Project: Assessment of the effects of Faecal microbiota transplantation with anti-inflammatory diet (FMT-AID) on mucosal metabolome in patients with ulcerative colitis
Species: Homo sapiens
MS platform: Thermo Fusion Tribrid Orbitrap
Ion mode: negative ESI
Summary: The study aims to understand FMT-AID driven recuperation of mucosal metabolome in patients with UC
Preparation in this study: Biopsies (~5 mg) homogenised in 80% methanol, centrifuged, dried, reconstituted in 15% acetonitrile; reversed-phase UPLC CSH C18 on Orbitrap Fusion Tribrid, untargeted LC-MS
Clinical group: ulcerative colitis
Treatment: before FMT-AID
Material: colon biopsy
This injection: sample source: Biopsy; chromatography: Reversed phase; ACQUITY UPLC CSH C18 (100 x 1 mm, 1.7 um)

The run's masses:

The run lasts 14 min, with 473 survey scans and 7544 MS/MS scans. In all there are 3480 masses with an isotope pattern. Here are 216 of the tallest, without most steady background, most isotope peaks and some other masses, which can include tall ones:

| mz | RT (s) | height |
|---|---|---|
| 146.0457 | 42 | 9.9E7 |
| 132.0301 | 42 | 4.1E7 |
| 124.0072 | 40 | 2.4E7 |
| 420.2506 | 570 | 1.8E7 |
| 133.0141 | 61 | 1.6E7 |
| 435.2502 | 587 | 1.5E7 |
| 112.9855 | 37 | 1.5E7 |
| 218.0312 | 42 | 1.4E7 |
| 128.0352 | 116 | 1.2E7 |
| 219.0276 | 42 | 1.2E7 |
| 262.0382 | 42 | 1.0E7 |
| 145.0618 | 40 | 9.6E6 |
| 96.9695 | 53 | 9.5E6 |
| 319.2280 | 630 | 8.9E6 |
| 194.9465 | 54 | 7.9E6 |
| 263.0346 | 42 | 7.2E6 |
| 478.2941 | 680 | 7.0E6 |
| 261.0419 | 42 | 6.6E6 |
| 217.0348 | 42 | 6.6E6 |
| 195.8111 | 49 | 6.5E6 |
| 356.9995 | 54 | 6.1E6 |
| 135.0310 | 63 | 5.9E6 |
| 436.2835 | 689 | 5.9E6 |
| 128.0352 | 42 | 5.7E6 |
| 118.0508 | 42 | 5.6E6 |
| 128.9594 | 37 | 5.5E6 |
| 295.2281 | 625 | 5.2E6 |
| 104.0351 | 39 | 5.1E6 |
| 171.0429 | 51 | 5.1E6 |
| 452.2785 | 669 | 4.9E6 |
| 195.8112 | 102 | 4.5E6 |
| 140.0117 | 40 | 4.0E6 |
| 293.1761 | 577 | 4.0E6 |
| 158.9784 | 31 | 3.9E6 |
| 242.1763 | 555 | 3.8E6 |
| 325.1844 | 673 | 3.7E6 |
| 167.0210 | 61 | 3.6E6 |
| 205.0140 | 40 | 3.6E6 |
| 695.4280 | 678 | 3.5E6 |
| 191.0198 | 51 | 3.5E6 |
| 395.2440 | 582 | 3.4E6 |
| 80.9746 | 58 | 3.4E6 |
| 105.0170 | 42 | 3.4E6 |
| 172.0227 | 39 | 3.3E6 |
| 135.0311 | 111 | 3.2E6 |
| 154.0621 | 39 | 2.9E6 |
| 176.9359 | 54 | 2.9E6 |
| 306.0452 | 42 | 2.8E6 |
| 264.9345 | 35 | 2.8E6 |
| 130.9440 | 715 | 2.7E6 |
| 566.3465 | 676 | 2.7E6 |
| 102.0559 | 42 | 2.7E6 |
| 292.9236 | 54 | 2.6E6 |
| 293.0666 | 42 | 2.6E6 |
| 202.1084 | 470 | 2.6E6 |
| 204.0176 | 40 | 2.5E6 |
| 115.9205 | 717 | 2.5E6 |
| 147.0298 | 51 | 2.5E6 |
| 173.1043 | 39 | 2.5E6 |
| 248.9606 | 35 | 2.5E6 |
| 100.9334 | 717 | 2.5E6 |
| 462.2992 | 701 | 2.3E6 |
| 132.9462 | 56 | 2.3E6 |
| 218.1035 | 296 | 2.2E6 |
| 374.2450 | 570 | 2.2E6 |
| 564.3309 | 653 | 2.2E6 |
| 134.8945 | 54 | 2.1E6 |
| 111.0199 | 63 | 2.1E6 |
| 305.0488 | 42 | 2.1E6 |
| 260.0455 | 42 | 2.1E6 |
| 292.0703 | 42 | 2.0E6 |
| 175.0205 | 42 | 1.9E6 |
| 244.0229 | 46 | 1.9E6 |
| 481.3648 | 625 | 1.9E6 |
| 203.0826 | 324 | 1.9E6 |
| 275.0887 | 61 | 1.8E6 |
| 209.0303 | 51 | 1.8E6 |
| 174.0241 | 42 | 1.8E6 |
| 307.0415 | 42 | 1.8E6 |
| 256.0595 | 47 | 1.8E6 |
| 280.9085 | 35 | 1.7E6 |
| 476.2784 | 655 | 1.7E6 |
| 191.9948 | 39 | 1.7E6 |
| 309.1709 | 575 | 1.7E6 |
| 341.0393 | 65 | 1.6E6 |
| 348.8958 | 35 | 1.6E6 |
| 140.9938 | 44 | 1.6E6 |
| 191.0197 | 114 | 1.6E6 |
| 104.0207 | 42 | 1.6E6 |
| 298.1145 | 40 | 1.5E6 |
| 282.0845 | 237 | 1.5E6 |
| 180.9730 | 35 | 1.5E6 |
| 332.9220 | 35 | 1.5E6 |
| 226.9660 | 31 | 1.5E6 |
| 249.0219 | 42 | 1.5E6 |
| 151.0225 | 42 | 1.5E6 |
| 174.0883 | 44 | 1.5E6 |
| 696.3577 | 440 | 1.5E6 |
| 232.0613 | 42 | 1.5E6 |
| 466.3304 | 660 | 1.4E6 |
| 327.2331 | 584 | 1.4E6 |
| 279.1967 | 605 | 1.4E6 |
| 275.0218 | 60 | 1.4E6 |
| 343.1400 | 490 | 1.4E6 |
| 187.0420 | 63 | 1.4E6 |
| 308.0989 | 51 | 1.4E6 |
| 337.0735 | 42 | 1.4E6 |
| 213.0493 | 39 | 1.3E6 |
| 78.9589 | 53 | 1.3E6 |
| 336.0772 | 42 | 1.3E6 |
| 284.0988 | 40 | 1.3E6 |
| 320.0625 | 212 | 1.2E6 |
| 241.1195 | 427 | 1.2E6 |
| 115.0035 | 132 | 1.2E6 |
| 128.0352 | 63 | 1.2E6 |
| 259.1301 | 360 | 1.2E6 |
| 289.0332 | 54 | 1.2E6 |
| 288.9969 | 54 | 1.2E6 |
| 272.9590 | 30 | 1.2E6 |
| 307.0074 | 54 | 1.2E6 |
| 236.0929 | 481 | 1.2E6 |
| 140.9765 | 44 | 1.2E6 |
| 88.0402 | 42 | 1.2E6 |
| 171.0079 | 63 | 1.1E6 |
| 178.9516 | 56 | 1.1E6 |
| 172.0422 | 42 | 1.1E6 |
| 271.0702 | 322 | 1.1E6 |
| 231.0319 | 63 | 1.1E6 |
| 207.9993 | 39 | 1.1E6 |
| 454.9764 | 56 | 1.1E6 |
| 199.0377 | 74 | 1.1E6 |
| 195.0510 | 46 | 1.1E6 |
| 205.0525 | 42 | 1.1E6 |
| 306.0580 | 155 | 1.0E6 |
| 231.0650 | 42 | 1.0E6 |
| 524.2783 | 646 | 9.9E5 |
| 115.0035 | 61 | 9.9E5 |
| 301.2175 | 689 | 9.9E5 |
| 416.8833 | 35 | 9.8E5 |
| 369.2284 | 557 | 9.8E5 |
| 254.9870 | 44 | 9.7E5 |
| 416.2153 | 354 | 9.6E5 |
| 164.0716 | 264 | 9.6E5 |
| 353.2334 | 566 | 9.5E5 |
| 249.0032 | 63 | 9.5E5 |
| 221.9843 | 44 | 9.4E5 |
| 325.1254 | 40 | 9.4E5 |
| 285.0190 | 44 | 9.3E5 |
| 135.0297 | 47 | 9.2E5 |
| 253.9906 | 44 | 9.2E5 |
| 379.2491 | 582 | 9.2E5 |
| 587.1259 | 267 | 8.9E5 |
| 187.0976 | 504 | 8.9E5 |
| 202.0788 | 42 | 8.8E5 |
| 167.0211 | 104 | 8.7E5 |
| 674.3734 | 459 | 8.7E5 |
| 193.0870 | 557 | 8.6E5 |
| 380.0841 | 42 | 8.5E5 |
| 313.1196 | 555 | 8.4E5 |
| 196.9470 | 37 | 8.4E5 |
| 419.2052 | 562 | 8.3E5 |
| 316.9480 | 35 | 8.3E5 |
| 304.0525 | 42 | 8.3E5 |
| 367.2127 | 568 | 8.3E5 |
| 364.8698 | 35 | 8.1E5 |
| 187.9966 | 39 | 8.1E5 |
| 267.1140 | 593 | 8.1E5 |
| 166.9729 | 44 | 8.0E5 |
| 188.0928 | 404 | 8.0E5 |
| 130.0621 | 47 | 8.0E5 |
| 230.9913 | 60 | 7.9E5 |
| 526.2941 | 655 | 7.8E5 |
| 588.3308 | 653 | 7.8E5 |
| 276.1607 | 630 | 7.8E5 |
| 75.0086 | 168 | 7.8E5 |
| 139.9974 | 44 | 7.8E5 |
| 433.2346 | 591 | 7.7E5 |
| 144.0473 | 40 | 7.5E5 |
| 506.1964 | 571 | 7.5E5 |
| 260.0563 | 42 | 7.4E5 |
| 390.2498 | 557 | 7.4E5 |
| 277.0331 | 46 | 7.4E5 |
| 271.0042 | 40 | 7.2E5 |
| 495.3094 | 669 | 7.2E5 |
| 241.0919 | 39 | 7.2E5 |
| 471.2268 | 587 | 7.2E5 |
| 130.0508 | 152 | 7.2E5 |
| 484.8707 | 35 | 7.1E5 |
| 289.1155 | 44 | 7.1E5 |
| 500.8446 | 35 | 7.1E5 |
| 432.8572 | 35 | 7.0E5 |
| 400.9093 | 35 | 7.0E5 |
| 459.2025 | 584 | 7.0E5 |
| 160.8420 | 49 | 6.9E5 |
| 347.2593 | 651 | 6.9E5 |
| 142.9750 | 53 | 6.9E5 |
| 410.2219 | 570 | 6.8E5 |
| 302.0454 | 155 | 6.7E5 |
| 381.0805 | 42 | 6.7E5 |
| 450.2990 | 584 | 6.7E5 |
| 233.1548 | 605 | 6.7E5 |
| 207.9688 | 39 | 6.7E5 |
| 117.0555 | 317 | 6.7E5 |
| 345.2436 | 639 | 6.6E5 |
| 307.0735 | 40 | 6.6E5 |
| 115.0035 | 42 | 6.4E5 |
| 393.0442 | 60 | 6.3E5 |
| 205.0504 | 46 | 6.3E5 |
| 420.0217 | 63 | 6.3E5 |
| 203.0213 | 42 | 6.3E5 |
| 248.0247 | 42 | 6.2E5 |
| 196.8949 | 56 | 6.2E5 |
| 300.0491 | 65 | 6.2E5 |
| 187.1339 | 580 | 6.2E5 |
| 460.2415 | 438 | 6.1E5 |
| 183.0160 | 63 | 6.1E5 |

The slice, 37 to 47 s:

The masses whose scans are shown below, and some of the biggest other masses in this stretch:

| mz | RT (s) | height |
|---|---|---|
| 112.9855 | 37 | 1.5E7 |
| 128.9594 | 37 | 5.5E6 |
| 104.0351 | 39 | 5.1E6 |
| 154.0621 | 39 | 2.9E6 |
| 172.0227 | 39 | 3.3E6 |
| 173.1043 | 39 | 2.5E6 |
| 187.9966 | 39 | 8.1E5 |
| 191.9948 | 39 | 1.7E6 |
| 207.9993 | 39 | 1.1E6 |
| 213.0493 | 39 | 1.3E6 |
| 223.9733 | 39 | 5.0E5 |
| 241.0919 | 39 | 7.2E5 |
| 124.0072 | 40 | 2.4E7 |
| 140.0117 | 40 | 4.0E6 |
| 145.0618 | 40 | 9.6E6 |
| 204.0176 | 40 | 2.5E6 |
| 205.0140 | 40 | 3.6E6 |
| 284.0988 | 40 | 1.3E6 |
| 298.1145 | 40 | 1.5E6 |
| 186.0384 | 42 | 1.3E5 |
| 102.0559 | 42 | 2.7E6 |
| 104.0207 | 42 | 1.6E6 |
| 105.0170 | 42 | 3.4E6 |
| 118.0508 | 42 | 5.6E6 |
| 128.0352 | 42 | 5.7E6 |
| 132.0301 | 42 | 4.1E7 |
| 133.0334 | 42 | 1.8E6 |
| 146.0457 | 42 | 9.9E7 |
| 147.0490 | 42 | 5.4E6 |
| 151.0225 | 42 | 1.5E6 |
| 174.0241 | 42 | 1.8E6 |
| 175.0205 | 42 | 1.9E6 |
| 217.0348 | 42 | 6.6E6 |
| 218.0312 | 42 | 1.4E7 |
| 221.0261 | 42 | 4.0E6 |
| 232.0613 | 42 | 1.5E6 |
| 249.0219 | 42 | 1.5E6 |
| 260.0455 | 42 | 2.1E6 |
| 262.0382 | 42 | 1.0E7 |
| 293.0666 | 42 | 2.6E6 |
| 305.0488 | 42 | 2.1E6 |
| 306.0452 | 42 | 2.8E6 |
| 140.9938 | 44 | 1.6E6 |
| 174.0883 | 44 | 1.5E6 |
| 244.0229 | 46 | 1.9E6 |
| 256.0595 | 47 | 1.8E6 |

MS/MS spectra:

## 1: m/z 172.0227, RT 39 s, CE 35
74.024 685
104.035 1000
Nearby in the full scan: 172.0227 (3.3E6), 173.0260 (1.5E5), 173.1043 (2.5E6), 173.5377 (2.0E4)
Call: Likely SERINE, NC(CO)C(=O)O (C3H7NO3, [M-H+HCOONa]-). Another ion of the same compound would help confirm this. Estimated probability 0.84.
Peaks:
104.035: C3H6NO3- loss of CHNaO2
74.024: C2H4NO2- glycinate

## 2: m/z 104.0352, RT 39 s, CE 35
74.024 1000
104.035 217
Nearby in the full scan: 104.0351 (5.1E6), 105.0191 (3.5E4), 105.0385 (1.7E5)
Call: Appears at about the same time as scan 1, and together they fit one molecule, C3H7NO3, as [M-H+HCOONa]- there and [M-H]- here. [M-H]- of C3H7NO3: SERINE, NC(CO)C(=O)O. Estimated probability 0.91. Likely class: Carboxylic acids and derivatives.
Chance of each structure for C3H7NO3 [M-H]-:
SERINE, NC(CO)C(=O)O (0.91)
other (0.09)
Peaks:
104.035: C3H6NO3- precursor
74.024: C2H4NO2- glycinate

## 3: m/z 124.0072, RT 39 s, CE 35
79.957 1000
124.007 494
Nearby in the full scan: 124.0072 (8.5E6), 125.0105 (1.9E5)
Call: Tentatively Taurine, NCCS(=O)(=O)O (C2H7NO3S, [M-H]-). Estimated probability 0.56.
Chance of each structure for C2H7NO3S [M-H]-:
Taurine, NCCS(=O)(=O)O (0.56)
other (0.44)

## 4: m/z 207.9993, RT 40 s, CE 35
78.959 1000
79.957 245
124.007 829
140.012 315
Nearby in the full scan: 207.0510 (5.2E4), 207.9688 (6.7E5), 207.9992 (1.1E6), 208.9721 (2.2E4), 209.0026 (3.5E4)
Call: Likely Ethanolamine phosphate, NCCOP(=O)(O)O (C2H8NO4P, [M-H+HCOONa]-). Another ion of the same compound would help confirm this. Estimated probability 0.81.
Peaks:
140.012: C2H7NO4P- phosphoethanolamine
78.959: O3P- metaphosphate

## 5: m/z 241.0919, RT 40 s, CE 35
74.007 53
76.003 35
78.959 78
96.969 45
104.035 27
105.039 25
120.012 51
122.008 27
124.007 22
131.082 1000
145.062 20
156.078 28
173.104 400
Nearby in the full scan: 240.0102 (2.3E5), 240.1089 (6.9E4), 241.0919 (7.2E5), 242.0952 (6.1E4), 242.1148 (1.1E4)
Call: Tentatively Arginine, NC(N)=NCCCC(N)C(=O)O or a related isomer (C6H14N4O2, [M-H+HCOONa]-). Another ion of the same compound would help confirm this. Estimated probability 0.56.
Peaks:
173.104: C6H13N4O2- loss of CHNaO2
131.082: C5H11N2O2-

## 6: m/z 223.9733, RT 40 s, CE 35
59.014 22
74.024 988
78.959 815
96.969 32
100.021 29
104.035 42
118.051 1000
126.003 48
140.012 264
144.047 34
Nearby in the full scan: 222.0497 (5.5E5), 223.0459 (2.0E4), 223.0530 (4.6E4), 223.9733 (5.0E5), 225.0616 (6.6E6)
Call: Likely inorganic or metal-containing ion. This scan alone may not settle the call. Estimated probability 0.78.

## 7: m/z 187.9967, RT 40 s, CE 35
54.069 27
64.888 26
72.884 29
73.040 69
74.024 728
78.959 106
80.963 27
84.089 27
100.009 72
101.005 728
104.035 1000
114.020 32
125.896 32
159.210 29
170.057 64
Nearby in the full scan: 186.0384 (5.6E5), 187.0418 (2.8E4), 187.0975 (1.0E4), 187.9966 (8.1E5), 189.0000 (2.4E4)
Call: Unknown.

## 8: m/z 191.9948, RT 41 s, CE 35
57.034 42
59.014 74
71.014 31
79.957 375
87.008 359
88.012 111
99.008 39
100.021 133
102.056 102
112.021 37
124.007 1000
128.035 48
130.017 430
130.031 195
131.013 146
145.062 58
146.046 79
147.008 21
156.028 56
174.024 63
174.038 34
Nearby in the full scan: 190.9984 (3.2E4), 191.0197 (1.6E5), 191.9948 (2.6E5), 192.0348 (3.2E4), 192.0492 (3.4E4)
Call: Comes out with scan 3, and the two masses fit one molecule, C2H7NO3S, as [M-H]- there and [M-H+HCOONa]- here. Likely Taurine, NCCS(=O)(=O)O (C2H7NO3S, [M-H+HCOONa]-). Another ion of the same compound would help confirm this. Estimated probability 0.83.
Peaks:
124.007: C2H6NO3S- taurine
87.008: C3H3O3-
59.014: C2H3O2-
57.034: C3H5O-

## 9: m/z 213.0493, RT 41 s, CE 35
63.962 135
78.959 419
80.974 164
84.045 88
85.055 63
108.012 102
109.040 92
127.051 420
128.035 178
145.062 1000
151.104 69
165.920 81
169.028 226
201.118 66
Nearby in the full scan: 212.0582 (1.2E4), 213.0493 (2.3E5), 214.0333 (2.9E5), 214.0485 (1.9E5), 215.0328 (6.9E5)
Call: Likely Glutamine, NC(=O)CCC(N)C(=O)O (C5H10N2O3, [M-H+HCOONa]-). Estimated probability 0.81. Likely class: Carboxylic acids and derivatives. Another ion of the same compound would help confirm this.
Peaks:
145.062: C5H9N2O3- loss of CHNaO2
128.035: C5H6NO3- loss of CH4NNaO2
127.051: C5H7N2O2- loss of CH3NaO3
109.040: C5H5N2O-
84.045: C4H6NO-

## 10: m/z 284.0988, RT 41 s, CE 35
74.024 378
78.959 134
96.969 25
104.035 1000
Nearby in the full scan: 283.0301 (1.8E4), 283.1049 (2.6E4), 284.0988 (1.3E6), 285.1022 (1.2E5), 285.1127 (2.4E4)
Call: Best ion formula, uncertain: C9H18NO9-. Estimated probability 0.60.
Chance of each structure for C9H19NO9 [M-H]-:
NC(CO)C(=O)OC(O)C(O)C(O)C(O)C(O)CO (in silico) (0.15)
other (0.85)
Peaks:
104.035: C3H6NO3-
74.024: C2H4NO2-

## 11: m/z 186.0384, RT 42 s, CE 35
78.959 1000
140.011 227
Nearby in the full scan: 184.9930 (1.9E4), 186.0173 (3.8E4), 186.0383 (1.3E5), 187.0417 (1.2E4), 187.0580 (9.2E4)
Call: Best ion formula, uncertain: C5H9NNaO5-. Another ion of the same compound would help confirm this. Much of the strong signal is not assigned to this ion.

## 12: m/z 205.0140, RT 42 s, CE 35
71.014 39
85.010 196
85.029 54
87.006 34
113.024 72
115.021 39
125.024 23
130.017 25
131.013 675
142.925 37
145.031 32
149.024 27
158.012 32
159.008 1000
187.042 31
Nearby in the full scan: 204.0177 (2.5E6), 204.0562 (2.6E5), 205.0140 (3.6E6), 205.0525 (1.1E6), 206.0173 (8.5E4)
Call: Likely inorganic or metal-containing ion. This scan alone may not settle the call. Estimated probability 0.78.

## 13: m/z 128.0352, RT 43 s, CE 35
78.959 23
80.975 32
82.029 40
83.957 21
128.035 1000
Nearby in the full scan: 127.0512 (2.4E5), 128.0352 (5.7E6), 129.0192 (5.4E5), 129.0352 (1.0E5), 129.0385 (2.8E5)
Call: Composition C5H6NO3-; not identified further.

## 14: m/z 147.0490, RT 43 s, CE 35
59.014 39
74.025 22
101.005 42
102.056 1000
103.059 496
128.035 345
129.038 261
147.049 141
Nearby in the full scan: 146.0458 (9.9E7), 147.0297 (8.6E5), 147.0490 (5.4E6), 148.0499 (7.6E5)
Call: Tentatively glutamic acid, NC(CCC(=O)O)C(=O)O (C5H9NO4, [M-H]-). The selected precursor is its M+1 isotope peak. Estimated probability 0.66.

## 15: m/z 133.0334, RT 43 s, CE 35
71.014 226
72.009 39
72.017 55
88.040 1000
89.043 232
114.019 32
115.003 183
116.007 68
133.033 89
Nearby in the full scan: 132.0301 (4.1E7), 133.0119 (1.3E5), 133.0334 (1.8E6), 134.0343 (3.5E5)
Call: Likely Aspartic acid, NC(CC(=O)O)C(=O)O or a close isomer (C4H7NO4, [M-H]-). The selected precursor is its M+1 isotope peak. Estimated probability 0.70.

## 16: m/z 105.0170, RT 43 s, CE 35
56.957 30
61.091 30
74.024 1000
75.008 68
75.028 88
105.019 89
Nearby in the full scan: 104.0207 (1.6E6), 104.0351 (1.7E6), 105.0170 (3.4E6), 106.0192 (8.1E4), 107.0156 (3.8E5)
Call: Best ion formula, uncertain: C3H5O4-. Much of the strong signal is not assigned to this ion.

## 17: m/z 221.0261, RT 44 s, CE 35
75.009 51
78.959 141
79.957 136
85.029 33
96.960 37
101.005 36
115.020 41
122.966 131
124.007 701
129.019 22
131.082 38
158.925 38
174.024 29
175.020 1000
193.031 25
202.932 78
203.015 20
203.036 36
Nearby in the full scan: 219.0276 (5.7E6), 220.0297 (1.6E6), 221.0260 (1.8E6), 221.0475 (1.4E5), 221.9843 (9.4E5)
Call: Losses from the precursor: CH2O2 to 175.020.

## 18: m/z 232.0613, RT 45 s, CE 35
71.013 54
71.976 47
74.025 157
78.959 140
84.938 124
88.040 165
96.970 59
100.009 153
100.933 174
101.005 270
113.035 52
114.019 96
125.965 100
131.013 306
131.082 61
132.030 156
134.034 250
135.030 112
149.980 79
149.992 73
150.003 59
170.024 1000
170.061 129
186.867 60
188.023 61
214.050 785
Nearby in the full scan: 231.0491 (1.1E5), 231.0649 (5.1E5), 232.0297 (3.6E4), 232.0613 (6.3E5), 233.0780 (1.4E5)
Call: Losses from the precursor: H2O to 214.050. Tentative formulas, best first: C12H10NO4-, score 0.94. Top candidate: [M-H]- of C12H11NO4. If C12H10NO4-: assigned ions: 214.050 C12H8NO3-, 170.061 C11H8NO-, 132.030 C4H6NO4-, 114.019 C4H4NO3-, 74.025 C2H4NO2-, 71.013 C3H3O2-.

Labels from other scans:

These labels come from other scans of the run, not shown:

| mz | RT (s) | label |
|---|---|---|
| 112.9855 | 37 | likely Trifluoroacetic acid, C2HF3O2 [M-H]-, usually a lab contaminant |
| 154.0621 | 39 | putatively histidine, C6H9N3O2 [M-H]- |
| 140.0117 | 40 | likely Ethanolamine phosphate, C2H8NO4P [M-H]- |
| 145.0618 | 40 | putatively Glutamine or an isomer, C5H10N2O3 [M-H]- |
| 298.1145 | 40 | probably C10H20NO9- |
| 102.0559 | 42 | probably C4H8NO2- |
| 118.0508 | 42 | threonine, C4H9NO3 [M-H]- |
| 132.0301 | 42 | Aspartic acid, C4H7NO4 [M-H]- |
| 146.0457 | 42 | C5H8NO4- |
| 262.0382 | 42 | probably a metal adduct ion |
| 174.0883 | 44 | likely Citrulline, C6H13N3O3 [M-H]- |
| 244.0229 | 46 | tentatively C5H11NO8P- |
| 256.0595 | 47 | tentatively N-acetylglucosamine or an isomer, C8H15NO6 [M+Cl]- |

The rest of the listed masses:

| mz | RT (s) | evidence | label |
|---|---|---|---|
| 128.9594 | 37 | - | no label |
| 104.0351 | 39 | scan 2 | SERINE, C3H7NO3 [M-H]- |
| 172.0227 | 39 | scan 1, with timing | probably [M-H+HCOONa]- of the molecule that gives 104.0351 (SERINE) |
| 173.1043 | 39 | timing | probably [M-H]- of the molecule that gives 241.0919 (tentatively Arginine or an isomer) |
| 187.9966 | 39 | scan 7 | no label |
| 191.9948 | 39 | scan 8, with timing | probably [M-H+HCOONa]- of the molecule that gives 124.0072 (tentatively Taurine) |
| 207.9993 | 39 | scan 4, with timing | probably [M-H+HCOONa]- of the molecule that gives 140.0117 (likely Ethanolamine phosphate) |
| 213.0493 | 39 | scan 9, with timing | probably [M-H+HCOONa]- of the molecule that gives 145.0618 (putatively Glutamine or an isomer) |
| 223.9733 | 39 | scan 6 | probably an inorganic or metal-containing ion |
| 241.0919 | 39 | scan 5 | tentatively Arginine or an isomer, C6H14N4O2 [M-H+HCOONa]- |
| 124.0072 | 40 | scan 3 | tentatively Taurine, C2H7NO3S [M-H]- |
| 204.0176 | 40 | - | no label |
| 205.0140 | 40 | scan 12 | probably an inorganic or metal-containing ion |
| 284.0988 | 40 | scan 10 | tentatively C9H18NO9- |
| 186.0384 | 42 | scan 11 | tentatively C5H9NNaO5- (the spectrum may be mixed) |
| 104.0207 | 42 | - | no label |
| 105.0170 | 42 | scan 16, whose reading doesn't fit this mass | no label |
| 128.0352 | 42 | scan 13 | probably C5H6NO3- |
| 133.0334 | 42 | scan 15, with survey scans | probably an isotope peak of 132.0301 |
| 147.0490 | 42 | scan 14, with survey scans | probably an isotope peak of 146.0457 |
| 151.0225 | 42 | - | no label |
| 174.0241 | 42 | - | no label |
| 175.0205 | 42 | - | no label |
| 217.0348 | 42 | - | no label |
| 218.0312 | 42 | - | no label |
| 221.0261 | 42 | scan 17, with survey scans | probably an isotope peak of 219.0276 |
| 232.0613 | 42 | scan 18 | no label |
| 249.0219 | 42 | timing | probably [2M-H]- of the molecule that gives 124.0072 (tentatively Taurine) |
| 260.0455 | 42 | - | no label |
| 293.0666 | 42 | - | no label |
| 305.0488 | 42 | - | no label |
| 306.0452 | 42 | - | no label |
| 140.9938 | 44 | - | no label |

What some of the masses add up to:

- At 39 s, 2 masses probably come from one molecule, SERINE (C3H7NO3): 104.0351 [M-H]- and 172.0227 [M-H+HCOONa]-.
- At 39 s, 2 masses probably come from one molecule, tentatively Arginine or an isomer (C6H14N4O2): 241.0919 [M-H+HCOONa]- and 173.1043 [M-H]-.
- At 40 s, 2 masses probably come from one molecule, putatively Glutamine or an isomer (C5H10N2O3): 145.0618 [M-H]- and 213.0493 [M-H+HCOONa]-.
- At 40 s, 2 masses probably come from one molecule, likely Ethanolamine phosphate (C2H8NO4P): 140.0117 [M-H]- and 207.9993 [M-H+HCOONa]-.
- At 40 s, 3 masses probably come from one molecule, tentatively Taurine (C2H7NO3S): 124.0072 [M-H]-, 191.9948 [M-H+HCOONa]- and 249.0219 [2M-H]-.